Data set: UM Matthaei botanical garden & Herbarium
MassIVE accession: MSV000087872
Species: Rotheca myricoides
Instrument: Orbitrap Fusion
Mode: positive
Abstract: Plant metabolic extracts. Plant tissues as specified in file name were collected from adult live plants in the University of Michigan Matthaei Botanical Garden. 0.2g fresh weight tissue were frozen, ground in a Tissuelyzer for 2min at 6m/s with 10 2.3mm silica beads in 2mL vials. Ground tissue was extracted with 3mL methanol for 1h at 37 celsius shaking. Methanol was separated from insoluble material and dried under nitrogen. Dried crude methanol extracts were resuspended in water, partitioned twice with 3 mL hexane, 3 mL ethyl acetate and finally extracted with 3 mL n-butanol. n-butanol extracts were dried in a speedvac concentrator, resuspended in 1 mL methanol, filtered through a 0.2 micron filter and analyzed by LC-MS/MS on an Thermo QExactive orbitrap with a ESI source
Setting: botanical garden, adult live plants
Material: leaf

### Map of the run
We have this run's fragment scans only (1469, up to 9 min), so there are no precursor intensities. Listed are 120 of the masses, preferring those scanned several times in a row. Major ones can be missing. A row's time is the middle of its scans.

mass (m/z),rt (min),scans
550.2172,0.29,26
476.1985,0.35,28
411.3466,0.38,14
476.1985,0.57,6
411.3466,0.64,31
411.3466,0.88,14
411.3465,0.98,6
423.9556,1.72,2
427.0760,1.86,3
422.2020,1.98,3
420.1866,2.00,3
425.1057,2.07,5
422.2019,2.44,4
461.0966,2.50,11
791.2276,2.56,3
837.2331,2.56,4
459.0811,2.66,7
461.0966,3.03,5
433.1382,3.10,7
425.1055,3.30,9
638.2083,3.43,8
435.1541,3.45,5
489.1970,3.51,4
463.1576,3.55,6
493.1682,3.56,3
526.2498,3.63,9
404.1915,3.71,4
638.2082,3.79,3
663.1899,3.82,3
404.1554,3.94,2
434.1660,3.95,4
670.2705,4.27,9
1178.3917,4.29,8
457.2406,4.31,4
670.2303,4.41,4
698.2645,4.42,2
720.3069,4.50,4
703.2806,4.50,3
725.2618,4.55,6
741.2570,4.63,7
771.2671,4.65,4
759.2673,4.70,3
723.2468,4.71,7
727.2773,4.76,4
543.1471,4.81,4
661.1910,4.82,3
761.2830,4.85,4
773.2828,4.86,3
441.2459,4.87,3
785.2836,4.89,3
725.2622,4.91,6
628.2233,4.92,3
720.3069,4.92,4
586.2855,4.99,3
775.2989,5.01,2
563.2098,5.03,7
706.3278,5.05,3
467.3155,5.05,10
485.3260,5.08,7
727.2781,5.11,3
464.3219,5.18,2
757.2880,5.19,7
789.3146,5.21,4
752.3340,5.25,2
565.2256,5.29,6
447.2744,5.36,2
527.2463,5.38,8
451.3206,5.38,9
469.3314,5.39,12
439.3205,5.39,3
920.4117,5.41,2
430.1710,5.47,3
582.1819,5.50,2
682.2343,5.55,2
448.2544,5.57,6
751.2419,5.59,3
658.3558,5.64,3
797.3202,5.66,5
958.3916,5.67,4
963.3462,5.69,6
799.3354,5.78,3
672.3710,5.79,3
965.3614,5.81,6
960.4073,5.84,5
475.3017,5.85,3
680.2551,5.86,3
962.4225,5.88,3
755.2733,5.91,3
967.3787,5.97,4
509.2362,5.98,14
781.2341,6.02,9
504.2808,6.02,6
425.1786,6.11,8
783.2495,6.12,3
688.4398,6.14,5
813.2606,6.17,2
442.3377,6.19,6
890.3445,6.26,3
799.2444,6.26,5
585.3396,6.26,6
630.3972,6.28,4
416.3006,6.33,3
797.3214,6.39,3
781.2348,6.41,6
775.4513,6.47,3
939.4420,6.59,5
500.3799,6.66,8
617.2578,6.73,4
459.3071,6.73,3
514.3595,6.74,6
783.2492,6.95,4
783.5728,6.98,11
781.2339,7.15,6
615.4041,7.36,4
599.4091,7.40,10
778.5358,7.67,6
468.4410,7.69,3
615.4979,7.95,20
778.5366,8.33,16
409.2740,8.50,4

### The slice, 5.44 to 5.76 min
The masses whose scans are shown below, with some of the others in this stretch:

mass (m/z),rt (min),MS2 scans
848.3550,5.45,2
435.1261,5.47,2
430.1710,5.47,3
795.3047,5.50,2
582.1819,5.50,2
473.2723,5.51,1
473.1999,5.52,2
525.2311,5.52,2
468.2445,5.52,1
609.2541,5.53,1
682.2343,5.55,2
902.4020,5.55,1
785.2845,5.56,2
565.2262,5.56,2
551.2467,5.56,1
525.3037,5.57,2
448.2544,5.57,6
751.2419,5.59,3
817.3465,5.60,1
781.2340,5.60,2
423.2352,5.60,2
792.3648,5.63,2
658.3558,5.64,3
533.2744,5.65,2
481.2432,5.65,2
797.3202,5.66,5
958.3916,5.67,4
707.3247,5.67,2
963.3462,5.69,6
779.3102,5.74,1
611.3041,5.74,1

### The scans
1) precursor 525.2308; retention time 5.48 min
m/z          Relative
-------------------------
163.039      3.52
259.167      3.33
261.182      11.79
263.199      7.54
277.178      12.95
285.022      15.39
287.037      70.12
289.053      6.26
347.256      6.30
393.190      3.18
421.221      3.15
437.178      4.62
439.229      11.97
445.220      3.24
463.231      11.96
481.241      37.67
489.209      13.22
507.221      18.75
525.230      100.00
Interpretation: C24H38NaO11+; most likely C24H38O11 as [M+Na]+. No structure assigned.
Fragment ions:
525.230: C24H38NaO11+ precursor
507.221: C24H36NaO10+
481.241: C23H38NaO9+
463.231: C23H36NaO8+
445.220: C23H34NaO7+
439.229: C21H36NaO8+
437.178: C20H30NaO9+
347.256: C20H36NaO3+
289.053: C9H14NaO9+
287.037: C9H12NaO9+
285.022: C9H10NaO9+
277.178: C15H26NaO3+
263.199: C15H28NaO2+
261.182: C15H26NaO2+
259.167: C15H24NaO2+
163.039: C9H7O3+

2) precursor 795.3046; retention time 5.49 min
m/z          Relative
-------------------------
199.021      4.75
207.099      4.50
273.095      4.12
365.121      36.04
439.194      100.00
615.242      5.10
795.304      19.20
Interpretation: C36H52NaO18+; most likely C36H52O18 as [M+Na]+. No structure assigned.
Fragment ions:
795.304: C36H52NaO18+ precursor
615.242: C30H40NaO12+
439.194: C20H32NaO9+
365.121: C16H22NaO8+
273.095: C10H18NaO7+
207.099: C10H16NaO3+
199.021: C6H8NaO6+

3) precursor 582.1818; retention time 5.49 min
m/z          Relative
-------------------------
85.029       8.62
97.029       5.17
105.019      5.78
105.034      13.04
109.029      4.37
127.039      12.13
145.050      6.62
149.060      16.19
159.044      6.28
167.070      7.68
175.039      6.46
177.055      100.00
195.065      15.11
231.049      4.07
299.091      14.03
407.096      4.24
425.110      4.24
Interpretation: C26H32NO14+; most likely C26H28O14 as [M+NH4]+. No structure assigned.
Fragment ions:
425.110: C19H21O11+
407.096: C19H19O10+
299.091: C17H15O5+
195.065: C10H11O4+
177.055: C10H9O3+
175.039: C10H7O3+
167.070: C9H11O3+
159.044: C10H7O2+
149.060: C9H9O2+
145.050: C6H9O4+
127.039: C6H7O3+
109.029: C6H5O2+
105.034: C7H5O+
105.019: C3H5O4+
97.029: C5H5O2+
85.029: C4H5O2+

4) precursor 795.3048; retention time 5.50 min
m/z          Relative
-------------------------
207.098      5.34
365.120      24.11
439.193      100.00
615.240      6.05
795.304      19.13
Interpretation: C36H52NaO18+; most likely C36H52O18 as [M+Na]+. No structure assigned.
Fragment ions:
795.304: C36H52NaO18+ precursor
615.240: C30H40NaO12+
439.193: C20H32NaO9+
365.120: C16H22NaO8+
207.098: C10H16NaO3+

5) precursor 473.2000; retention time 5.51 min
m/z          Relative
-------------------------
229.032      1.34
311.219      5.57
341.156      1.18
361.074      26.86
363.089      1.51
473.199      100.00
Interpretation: Ion formula probably C20H34NaO11+.
Fragment ions:
473.199: C20H34NaO11+ precursor
363.089: C12H20NaO11+
361.074: C12H18NaO11+
341.156: C15H26NaO7+
311.219: C16H32NaO4+
229.032: C7H10NaO7+

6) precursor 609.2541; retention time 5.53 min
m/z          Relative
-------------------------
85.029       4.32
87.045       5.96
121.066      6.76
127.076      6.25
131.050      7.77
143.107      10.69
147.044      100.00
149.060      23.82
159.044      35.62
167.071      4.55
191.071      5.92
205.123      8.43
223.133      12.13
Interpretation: Ion formula probably C30H41O13+.
Fragment ions:
223.133: C13H19O3+
205.123: C13H17O2+
191.071: C11H11O3+
167.071: C9H11O3+
159.044: C10H7O2+
149.060: C9H9O2+
147.044: C9H7O2+
143.107: C8H15O2+
131.050: C9H7O+
127.076: C7H11O2+
121.066: C8H9O+
87.045: C4H7O2+
85.029: C4H5O2+

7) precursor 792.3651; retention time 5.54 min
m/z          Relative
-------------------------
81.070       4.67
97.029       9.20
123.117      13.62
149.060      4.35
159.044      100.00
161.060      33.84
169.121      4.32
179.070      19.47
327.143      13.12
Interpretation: By mass alone: 123.117 C9H15+, 97.029 C5H5O2+.

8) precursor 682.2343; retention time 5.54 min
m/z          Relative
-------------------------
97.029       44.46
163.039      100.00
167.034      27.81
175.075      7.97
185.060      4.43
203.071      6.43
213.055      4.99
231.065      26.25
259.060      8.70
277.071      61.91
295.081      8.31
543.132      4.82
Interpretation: C31H40NO16+; most likely C31H36O16 as [M+NH4]+. No structure assigned.
Fragment ions:
295.081: C14H15O7+
277.071: C14H13O6+
259.060: C14H11O5+
231.065: C13H11O4+
213.055: C13H9O3+
203.071: C12H11O3+
185.060: C12H9O2+
175.075: C11H11O2+
167.034: C8H7O4+
163.039: C9H7O3+
97.029: C5H5O2+

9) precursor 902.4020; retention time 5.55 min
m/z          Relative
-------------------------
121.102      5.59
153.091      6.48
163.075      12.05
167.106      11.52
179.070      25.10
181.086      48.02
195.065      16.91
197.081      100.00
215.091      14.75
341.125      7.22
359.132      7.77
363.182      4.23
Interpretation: C42H64NO20+; most likely C42H60O20 as [M+NH4]+. No structure assigned. Class: Prenol lipids.
Fragment ions:
363.182: C20H27O6+
359.132: C16H23O9+
341.125: C16H21O8+
215.091: C10H15O5+
197.081: C10H13O4+
195.065: C10H11O4+
181.086: C10H13O3+
179.070: C10H11O3+
167.106: C10H15O2+
163.075: C10H11O2+
153.091: C9H13O2+
121.102: C9H13+
Chance of each structure for C42H60O20 [M+NH4]+:
C=C1C(O)CC2C(C(=O)OCC=C(C)CCC=C(C)COC(=O)C3=COC(OC4OC(CO)C(O)C(O)C4O)C4C3CCC4(C)O)=COC(OC3OC(CO)C(O)C(O)C3O)C12: 8%
C=C1C(O)CC2C(C(=O)OCC(C)=CCCC(C)=CCOC(=O)C3=COC(OC4OC(CO)C(O)C(O)C4O)C4C3CCC4(C)O)=COC(OC3OC(CO)C(O)C(O)C3O)C12: 7%
C=C1C(O)CC2C(C(=O)OCCC(C)=CCCC(C)=COC(=O)C3=COC(OC4OC(CO)C(O)C(O)C4O)C4C3CCC4(C)O)=COC(OC3OC(CO)C(O)C(O)C3O)C12: 5%
none of these: 80%

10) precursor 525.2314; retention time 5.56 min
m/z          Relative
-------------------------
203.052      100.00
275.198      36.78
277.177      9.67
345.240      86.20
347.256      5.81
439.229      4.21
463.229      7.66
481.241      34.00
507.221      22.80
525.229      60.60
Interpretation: C24H38NaO11+; most likely C24H38O11 as [M+Na]+. No structure assigned. This scan alone may not settle the call.
Fragment ions:
525.229: C24H38NaO11+ precursor
507.221: C24H36NaO10+
481.241: C23H38NaO9+
463.229: C23H36NaO8+
439.229: C21H36NaO8+
347.256: C20H36NaO3+
345.240: C20H34NaO3+
277.177: C15H26NaO3+
275.198: C16H28NaO2+
203.052: C6H12NaO6+

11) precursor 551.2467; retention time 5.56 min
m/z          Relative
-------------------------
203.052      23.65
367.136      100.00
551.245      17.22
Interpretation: Ion formula probably C26H40NaO11+.
Fragment ions:
551.245: C26H40NaO11+ precursor
367.136: C16H24NaO8+
203.052: C6H12NaO6+

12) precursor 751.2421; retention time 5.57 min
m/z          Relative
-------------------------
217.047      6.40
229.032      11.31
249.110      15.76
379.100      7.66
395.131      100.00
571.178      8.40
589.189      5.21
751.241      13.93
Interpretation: C33H44NaO18+; most likely C33H44O18 as [M+Na]+. No structure assigned. Class: Prenol lipids.
Fragment ions:
751.241: C33H44NaO18+ precursor
589.189: C27H34NaO13+
571.178: C27H32NaO12+
395.131: C17H24NaO9+
379.100: C16H20NaO9+
249.110: C12H18NaO4+
229.032: C7H10NaO7+
217.047: C10H10NaO4+
Chance of each structure for C33H44O18 [M+Na]+:
C=CC1C(OC2OC(CO)C(O)C(O)C2O)OC=C2C(=O)OC(OCC3OC(Oc4c(OC)cc(C=CCO)cc4OC)C(O)C(O)C3O)CC21 (in silico): 10%
COC(=O)C1=COC(OC2OC(CO)C(O)C(O)C2O)C2C1CC(OC(=O)C=Cc1ccc(OC3OC(CO)C(O)C(O)C3O)c(OC)c1)C2C: 8%
C=CC1C(OC2OC(CO)C(O)C(O)C2O)OC=C2C(=O)OC(OCC3OC(OC4OC=C(C(=O)OC)C5C=CC(C)C45)C(O)C(O)C3O)CC21 (in silico): 3%
none of these: 79%

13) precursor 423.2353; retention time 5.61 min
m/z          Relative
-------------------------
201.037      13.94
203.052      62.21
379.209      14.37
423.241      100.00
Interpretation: Candidate ion formulas, none certain: C21H36NaO7+ 0.47.

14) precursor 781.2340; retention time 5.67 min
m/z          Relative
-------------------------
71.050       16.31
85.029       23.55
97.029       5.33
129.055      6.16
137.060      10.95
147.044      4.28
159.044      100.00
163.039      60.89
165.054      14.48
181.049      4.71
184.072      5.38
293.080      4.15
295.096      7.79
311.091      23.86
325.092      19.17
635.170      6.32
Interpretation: Ion formula probably C39H41O17+. Another ion of the same compound would help confirm this.
Fragment ions:
325.092: C15H17O8+
311.091: C18H15O5+
295.096: C18H15O4+
293.080: C18H13O4+
181.049: C9H9O4+
165.054: C9H9O3+
163.039: C9H7O3+
159.044: C10H7O2+
147.044: C9H7O2+
137.060: C8H9O2+
129.055: C6H9O3+
97.029: C5H5O2+
85.029: C4H5O2+
71.050: C4H7O+

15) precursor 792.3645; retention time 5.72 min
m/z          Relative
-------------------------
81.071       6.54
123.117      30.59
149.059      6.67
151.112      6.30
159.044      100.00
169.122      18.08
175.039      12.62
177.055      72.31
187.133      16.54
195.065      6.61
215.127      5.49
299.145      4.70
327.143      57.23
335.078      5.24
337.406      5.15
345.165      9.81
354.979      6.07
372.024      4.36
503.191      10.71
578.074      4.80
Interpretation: C36H58NO18+; most likely C36H54O18 as [M+NH4]+. No structure assigned. Another ion of the same compound would help confirm this.
Fragment ions:
354.979: C9H7O15+
345.165: C27H21+
335.078: C16H15O8+
327.143: C16H23O7+
299.145: C22H19O+
215.127: C11H19O4+
195.065: C10H11O4+
187.133: C10H19O3+
177.055: C10H9O3+
175.039: C10H7O3+
169.122: C10H17O2+
159.044: C10H7O2+
151.112: C10H15O+
149.059: C9H9O2+
123.117: C9H15+
81.071: C6H9+

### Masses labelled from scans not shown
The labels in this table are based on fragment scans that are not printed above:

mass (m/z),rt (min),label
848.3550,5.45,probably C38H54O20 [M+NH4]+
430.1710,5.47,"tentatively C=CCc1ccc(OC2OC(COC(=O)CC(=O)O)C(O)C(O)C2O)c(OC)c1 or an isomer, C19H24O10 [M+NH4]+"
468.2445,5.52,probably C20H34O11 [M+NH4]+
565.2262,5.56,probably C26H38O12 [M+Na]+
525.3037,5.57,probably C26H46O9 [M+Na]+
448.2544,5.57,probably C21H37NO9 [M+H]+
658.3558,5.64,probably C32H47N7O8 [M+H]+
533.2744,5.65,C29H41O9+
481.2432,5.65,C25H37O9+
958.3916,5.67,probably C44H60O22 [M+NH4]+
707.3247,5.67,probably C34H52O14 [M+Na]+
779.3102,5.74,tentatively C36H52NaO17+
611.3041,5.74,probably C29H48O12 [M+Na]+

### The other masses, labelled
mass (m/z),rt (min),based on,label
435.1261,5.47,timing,probably [M+Na]+ of the molecule that gives 430.1710 (C19H24O10)
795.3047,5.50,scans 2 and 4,probably C36H52O18 [M+Na]+
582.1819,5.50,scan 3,probably C26H28O14 [M+NH4]+
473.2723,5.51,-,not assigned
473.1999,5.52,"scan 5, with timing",probably [M+Na]+ of the molecule that gives 468.2445 (C20H34O11)
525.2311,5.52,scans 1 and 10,probably C24H38O11 [M+Na]+
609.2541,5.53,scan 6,tentatively C30H41O13+
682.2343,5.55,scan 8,probably C31H36O16 [M+NH4]+
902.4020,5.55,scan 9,probably C42H60O20 [M+NH4]+
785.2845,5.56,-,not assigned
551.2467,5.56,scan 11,tentatively C26H40NaO11+
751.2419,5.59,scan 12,probably C33H44O18 [M+Na]+
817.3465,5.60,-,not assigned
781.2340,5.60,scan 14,tentatively C39H41O17+
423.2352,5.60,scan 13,not assigned
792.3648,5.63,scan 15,probably C36H54O18 [M+NH4]+
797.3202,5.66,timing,probably [M+Na]+ of the molecule that gives 792.3648 (C36H54O18)
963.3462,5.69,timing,probably [M+Na]+ of the molecule that gives 958.3916 (C44H60O22)

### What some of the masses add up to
- At 5.47 min, 2 masses probably come from one molecule, tentatively C=CCc1ccc(OC2OC(COC(=O)CC(=O)O)C(O)C(O)C2O)c(OC)c1 or an isomer (C19H24O10): 430.1710 [M+NH4]+ and 435.1261 [M+Na]+.
- At 5.52 min, 2 masses probably come from one molecule, C20H34O11: 468.2445 [M+NH4]+ and 473.1999 [M+Na]+.
- At 5.63 min, 2 masses probably come from one molecule, C36H54O18: 792.3648 [M+NH4]+ and 797.3202 [M+Na]+.
- At 5.67 min, 2 masses probably come from one molecule, C44H60O22: 958.3916 [M+NH4]+ and 963.3462 [M+Na]+.